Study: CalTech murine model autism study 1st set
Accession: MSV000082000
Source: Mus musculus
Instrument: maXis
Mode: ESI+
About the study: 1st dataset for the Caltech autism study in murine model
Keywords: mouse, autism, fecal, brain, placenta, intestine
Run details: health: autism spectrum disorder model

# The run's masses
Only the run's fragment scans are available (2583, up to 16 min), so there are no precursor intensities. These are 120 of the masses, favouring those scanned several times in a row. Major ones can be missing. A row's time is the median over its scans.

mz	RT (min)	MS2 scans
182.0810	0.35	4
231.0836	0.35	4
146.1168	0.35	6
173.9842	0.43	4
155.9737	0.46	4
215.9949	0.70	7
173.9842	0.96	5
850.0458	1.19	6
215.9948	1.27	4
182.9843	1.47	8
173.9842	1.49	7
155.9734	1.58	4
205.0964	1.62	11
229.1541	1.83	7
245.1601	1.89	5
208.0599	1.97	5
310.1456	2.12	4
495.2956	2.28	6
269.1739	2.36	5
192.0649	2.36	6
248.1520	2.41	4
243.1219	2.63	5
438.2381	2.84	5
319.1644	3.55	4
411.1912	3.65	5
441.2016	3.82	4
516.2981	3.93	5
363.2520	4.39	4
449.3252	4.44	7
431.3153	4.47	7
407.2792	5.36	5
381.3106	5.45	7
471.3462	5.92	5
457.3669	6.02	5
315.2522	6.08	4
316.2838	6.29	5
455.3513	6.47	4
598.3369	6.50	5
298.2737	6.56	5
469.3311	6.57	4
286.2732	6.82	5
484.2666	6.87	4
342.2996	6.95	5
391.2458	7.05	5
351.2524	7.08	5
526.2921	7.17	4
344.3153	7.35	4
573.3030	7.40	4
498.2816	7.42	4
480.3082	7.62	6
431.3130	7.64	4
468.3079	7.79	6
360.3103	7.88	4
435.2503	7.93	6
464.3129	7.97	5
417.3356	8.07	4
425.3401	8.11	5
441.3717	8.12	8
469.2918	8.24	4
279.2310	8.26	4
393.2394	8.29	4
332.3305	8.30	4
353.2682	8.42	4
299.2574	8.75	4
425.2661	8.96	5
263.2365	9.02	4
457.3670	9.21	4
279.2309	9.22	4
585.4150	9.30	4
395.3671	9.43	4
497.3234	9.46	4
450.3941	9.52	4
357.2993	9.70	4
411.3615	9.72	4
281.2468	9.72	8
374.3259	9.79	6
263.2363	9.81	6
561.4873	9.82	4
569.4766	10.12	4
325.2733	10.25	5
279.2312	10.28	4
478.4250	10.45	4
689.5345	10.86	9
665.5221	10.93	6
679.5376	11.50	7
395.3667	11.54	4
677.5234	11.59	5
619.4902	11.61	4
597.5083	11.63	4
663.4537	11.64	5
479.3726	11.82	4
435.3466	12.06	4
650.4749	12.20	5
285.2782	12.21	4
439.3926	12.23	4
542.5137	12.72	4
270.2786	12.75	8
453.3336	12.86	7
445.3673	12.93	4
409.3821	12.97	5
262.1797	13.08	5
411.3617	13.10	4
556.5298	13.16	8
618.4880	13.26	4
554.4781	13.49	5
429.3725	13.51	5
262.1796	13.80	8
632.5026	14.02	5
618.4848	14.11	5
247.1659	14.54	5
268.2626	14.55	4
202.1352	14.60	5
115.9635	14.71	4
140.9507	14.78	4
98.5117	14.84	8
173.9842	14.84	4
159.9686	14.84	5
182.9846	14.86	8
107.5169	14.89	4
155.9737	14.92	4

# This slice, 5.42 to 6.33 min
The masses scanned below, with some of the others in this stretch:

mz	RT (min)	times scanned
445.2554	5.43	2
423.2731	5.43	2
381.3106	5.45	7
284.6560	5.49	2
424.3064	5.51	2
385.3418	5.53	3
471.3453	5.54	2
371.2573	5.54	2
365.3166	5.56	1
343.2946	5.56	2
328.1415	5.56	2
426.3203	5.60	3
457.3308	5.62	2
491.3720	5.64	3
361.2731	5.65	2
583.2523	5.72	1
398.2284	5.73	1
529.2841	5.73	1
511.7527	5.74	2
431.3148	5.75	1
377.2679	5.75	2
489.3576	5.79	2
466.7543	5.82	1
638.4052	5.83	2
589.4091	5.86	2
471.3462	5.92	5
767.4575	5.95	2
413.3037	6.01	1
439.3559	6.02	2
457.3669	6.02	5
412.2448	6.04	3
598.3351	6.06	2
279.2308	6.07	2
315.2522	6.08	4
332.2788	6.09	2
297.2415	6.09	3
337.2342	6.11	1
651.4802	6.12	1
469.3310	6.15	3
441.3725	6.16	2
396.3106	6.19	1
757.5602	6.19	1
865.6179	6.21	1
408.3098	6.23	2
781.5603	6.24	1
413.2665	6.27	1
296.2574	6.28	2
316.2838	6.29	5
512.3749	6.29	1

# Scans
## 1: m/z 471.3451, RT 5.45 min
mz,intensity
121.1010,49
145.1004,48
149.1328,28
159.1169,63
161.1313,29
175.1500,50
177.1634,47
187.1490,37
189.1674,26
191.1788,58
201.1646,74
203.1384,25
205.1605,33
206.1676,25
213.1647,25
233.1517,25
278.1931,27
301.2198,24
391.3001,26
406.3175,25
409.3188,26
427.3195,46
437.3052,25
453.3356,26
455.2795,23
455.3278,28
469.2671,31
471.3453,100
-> Composition C30H47O4+; not identified further.

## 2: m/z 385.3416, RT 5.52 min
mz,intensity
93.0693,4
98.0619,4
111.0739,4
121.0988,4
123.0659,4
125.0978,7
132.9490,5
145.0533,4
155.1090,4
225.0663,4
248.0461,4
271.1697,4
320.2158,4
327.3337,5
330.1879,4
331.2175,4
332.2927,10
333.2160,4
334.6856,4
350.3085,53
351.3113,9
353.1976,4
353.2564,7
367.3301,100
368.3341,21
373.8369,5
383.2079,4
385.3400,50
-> Tentative composition C22H45N2O3+. A better scan would help confirm this. (p = 0.86).
Annotated peaks: 93.0693 = C7H9+; 332.2927 = C22H38NO+ (2 H2O + NH3 lost); 367.3301 = C22H43N2O2+ (H2O lost); 385.3400 = C22H45N2O3+ precursor

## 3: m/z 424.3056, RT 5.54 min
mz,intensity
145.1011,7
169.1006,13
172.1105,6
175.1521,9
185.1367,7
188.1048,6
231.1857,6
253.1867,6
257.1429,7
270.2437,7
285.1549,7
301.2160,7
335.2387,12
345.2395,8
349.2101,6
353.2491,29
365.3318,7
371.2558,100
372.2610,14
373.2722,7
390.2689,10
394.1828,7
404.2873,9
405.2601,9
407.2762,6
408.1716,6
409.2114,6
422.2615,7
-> Tentatively 3-alpha-7-beta-12-keto, CC(CCC(=O)O)C1CCC2C3C(O)CC4CC(O)CCC4(C)C3CC(=O)C12C or a related isomer (C24H38O5, [M+NH4]+). (p = 0.56). Class: Steroids and steroid derivatives.
Annotated peaks: 145.1011 = C11H13+; 169.1006 = C13H13+; 172.1105 = C12H14N+; 371.2558 = C24H35O3+ (2 H2O + NH3 lost); 407.2762 = C24H39O5+ (NH3 lost)
Candidates for C24H38O5 [M+NH4]+, with the chance of each: 3-alpha-7-beta-12-keto, CC(CCC(=O)O)C1CCC2C3C(O)CC4CC(O)CCC4(C)C3CC(=O)C12C, p=0.26; 7-Ketodeoxycholic acid, CC(CCC(=O)O)C1CCC2C3C(=O)CC4CC(O)CCC4(C)C3CC(O)C12C, p=0.16; 3beta,7alpha,12alpha-Trihydroxychol-5-en-24-oic Acid, CC(CCC(=O)O)C1CCC2C3C(O)C=C4CC(O)CCC4(C)C3CC(O)C12C, p=0.04; something else, p=0.54

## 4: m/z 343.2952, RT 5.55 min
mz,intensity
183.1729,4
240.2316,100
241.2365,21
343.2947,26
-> Tentative composition C19H39N2O3+. A better scan would help confirm this. (p = 0.87).
Annotated peaks: 240.2316 = C15H30NO+ (C4H9NO2 lost); 343.2947 = C19H39N2O3+ precursor

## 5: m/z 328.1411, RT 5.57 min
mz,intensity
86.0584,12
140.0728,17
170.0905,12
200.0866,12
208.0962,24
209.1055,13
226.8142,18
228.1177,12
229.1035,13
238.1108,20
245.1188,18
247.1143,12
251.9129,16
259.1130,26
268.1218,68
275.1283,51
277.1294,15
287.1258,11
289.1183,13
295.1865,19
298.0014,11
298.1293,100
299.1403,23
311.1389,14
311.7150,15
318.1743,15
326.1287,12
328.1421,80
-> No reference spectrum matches. No formula scored well. Losses from the precursor: CH2O to 298.1293.

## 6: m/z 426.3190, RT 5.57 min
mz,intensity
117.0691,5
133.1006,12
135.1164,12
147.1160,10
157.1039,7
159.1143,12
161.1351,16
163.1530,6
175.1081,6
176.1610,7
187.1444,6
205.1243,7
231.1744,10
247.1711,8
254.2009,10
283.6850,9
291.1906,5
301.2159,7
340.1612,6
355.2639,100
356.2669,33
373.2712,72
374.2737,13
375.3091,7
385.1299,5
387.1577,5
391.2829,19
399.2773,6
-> Composition C24H44NO5+; not identified further. A better scan would help confirm this.

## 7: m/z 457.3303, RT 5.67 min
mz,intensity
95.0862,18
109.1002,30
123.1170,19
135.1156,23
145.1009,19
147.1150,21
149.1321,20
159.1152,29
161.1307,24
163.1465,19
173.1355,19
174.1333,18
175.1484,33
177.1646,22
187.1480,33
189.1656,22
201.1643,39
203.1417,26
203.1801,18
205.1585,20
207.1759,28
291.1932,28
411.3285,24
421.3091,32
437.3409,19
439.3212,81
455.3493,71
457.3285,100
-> Tentative composition C29H45O4+.

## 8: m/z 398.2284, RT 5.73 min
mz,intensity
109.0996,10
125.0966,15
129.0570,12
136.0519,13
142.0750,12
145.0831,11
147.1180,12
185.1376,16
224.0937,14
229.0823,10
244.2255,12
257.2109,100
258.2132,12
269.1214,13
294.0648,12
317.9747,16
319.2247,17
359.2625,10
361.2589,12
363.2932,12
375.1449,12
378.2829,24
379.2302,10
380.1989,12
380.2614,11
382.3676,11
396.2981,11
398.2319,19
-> lysophosphatidylethanolamine; LPE 12:0; C17H36NO7P; [M+H]+.
Annotated peaks: 125.0966 = C8H13O+; 129.0570 = C9H7N+•; 229.0823 = C7H18O6P+ (C10H19NO lost); 244.2255 = C14H30NO2+ (C3H7O5P lost); 257.2109 = C15H29O3+ (C2H8NO4P lost); 398.2319 = C17H37NO7P+ precursor

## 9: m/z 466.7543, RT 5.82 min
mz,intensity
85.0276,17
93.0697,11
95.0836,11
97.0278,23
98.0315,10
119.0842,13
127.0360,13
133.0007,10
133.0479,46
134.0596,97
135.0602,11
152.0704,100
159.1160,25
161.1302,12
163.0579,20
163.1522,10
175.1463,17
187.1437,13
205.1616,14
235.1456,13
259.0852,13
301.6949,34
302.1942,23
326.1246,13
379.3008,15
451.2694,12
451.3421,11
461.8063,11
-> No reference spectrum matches. No formula scored well. Fragments with one fitting formula: 159.1160 C12H15+, 152.0704 C8H10NO2+, 97.0278 C5H5O2+, 93.0697 C7H9+, 85.0276 C4H5O2+.

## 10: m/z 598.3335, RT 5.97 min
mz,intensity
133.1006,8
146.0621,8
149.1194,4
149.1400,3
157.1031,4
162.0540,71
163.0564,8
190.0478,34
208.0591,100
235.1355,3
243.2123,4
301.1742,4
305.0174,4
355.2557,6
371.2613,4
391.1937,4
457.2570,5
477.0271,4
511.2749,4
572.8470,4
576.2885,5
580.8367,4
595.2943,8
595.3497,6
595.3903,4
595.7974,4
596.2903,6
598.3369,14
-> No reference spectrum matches. No formula scored well. Fragments with one fitting formula: 133.1006 C10H13+.

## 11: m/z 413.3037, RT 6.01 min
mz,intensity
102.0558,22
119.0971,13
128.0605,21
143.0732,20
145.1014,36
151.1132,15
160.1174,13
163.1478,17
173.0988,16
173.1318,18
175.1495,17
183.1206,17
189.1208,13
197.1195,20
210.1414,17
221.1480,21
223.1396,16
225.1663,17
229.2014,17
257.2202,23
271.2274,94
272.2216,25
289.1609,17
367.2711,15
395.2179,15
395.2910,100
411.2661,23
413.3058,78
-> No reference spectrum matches. No formula scored well. Fragments with one fitting formula: 173.1318 C13H17+, 163.1478 C12H19+.

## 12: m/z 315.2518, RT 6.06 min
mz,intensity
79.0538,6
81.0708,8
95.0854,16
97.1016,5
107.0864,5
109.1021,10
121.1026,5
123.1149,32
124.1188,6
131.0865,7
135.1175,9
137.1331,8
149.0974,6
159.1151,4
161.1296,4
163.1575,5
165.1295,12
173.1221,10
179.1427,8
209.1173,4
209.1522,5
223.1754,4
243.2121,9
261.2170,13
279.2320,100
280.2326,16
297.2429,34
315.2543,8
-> Composition C18H35O4+; not identified further. This ion alone may not settle the call.

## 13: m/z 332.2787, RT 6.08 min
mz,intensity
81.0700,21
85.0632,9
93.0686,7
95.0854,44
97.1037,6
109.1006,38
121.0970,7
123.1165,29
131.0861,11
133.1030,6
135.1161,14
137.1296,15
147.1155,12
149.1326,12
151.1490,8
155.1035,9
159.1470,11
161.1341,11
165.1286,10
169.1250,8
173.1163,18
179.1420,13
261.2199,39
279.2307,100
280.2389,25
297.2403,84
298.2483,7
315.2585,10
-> Likely formula C18H34O4 ([M+NH4]+, ion C18H38NO4+). (p = 0.96).
Annotated peaks: 81.0700 = C6H9+; 93.0686 = C7H9+; 95.0854 = C7H11+; 109.1006 = C8H13+; 123.1165 = C9H15+; 135.1161 = C10H15+; 147.1155 = C11H15+; 149.1326 = C11H17+; 173.1163 = C9H17O3+ (C9H21NO lost); 179.1420 = C12H19O+; 261.2199 = C18H29O+; 279.2307 = C18H31O2+ (2 H2O + NH3 lost); 297.2403 = C18H33O3+ (H2O + NH3 lost)

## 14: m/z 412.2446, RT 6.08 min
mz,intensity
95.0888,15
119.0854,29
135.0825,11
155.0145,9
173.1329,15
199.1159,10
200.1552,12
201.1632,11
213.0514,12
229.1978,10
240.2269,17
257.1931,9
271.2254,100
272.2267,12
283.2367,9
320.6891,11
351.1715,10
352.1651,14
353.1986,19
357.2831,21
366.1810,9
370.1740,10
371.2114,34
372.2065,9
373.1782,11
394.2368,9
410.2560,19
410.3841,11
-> Level 3: LPE 13:0 | C18H38NO7P | [M+H]+. The spectrum gives chain length, not branching or attachment site.
Annotated peaks: 119.0854 = C9H11+; 201.1632 = C15H21+; 213.0514 = C6H14O6P+ (C12H25NO lost); 271.2254 = C16H31O3+ (C2H8NO4P lost)

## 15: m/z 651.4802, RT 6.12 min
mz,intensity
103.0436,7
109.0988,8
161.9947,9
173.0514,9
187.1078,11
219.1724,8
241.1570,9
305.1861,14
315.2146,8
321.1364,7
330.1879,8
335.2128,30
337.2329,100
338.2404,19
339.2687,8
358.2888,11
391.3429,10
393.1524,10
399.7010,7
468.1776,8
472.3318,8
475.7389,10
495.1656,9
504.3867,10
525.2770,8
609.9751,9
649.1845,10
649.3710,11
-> Elutes with scan 13, and the two masses fit one molecule, C18H34O4, as [M+NH4]+ there and [2M+Na]+ here. The ion is then C36H68NaO8+.
Annotated peaks: 187.1078 = C11H16NaO+; 241.1570 = C17H21O+; 315.2146 = C17H31O5+; 337.2329 = C18H34NaO4+

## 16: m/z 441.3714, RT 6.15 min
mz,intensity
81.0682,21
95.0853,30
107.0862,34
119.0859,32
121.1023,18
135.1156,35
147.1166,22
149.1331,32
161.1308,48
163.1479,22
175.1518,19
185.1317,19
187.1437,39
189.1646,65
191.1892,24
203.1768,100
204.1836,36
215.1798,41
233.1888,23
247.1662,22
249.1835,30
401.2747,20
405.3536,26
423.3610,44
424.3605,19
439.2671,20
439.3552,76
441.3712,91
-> Composition C30H49O2+; not identified further.

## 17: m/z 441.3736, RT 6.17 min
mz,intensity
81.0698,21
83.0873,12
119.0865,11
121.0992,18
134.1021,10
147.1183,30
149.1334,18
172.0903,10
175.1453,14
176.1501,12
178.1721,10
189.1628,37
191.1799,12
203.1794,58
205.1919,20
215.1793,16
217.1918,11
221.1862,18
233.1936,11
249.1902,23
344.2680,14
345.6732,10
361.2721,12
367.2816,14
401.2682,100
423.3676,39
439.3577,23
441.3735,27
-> Tentative composition C30H49O2+. A better scan would help confirm this.

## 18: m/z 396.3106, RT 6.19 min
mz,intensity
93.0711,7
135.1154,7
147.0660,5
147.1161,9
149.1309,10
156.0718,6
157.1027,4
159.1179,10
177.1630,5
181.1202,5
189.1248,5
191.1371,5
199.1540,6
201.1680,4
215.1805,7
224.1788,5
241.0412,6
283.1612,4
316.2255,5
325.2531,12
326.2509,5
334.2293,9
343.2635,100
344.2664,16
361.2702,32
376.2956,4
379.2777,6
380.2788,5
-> Composition C23H42NO4+; not identified further.

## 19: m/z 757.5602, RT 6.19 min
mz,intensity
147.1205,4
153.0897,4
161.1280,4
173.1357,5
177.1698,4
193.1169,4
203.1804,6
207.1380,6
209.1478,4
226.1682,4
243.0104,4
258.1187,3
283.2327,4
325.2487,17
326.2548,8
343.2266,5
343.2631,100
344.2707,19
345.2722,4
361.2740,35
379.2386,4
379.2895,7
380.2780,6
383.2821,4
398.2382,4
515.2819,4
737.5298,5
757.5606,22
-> Composition C46H77O8+; not identified further.

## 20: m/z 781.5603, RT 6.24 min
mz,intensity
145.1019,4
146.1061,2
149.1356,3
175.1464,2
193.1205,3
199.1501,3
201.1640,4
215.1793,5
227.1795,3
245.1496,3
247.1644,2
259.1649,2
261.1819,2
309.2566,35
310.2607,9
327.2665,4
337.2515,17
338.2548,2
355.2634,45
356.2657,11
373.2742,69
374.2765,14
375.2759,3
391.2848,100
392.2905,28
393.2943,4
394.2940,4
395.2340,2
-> Tentative composition C48H77O8+. This ion alone may not settle the call.

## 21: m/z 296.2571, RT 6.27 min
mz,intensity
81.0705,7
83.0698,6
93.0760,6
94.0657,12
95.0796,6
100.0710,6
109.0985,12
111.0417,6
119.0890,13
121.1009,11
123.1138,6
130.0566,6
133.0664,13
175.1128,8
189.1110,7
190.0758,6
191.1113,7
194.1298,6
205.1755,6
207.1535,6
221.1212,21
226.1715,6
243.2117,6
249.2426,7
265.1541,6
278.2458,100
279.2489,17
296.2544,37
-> Tentative composition C18H34NO2+. (p = 0.83).
Annotated peaks: 81.0705 = C6H9+; 94.0657 = C6H8N+; 121.1009 = C9H13+ (C9H21NO2 lost); 278.2458 = C18H32NO+ (H2O lost); 296.2544 = C18H34NO2+ precursor

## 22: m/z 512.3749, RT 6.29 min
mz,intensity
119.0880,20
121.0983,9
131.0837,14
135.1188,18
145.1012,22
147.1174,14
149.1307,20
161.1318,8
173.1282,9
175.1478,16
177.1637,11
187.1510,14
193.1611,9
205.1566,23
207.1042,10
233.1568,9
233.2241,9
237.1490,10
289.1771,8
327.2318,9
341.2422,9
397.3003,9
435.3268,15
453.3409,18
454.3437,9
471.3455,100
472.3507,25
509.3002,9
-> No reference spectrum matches. No formula scored well. Fragments with one fitting formula: 173.1282 C8H17N2O2+, 161.1318 C12H17+.

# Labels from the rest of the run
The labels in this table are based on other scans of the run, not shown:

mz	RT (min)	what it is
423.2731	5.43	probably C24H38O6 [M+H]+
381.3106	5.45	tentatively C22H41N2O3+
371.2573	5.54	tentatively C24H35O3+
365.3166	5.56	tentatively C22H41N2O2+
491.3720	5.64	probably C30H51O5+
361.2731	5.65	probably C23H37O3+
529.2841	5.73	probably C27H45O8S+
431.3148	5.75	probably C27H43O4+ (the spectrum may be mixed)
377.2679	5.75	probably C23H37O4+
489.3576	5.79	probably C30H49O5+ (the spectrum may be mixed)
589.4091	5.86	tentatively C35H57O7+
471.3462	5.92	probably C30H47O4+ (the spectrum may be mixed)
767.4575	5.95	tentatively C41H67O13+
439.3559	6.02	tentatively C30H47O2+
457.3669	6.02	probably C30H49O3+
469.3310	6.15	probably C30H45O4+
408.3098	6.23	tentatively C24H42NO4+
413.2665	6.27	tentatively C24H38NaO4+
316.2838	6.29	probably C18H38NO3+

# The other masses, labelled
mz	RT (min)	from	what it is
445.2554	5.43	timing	probably [M+Na]+ of the molecule that gives 423.2731 (C24H38O6)
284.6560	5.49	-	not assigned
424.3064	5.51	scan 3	tentatively 3-alpha-7-beta-12-keto or an isomer, C24H38O5 [M+NH4]+
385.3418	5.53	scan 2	tentatively C22H45N2O3+
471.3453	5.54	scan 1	probably C30H47O4+
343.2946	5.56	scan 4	tentatively C19H39N2O3+
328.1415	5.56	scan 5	not assigned
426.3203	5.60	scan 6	probably C24H44NO5+
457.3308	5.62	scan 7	tentatively C29H45O4+
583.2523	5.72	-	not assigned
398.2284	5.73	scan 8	LPE 12:0, C17H36NO7P [M+H]+
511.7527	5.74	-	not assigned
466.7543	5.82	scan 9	not assigned
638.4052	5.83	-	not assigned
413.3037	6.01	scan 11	not assigned
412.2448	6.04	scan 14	LPE 13:0, C18H38NO7P [M+H]+
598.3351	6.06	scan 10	not assigned
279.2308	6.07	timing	probably [M+H-2H2O]+ of the molecule that gives 332.2788 (C18H34O4)
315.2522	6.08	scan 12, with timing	probably [M+H]+ of the molecule that gives 332.2788 (C18H34O4)
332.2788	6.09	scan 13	probably C18H34O4 [M+NH4]+
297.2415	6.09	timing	probably [M+H-H2O]+ of the molecule that gives 332.2788 (C18H34O4)
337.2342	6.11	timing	probably [M+Na]+ of the molecule that gives 332.2788 (C18H34O4)
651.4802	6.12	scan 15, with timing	probably [2M+Na]+ of the molecule that gives 332.2788 (C18H34O4)
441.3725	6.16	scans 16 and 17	probably C30H49O2+
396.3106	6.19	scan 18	probably C23H42NO4+
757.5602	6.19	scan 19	probably C46H77O8+
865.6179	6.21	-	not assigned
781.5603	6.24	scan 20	tentatively C48H77O8+
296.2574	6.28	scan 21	tentatively C18H34NO2+
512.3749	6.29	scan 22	not assigned

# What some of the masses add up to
- At 5.43 min, 2 masses probably come from one molecule, C24H38O6: 423.2731 [M+H]+ and 445.2554 [M+Na]+.
- At 6.09 min, 6 masses probably come from one molecule, C18H34O4: 332.2788 [M+NH4]+, 315.2522 [M+H]+, 337.2342 [M+Na]+, 297.2415 [M+H-H2O]+, 279.2308 [M+H-2H2O]+ and 651.4802 [2M+Na]+.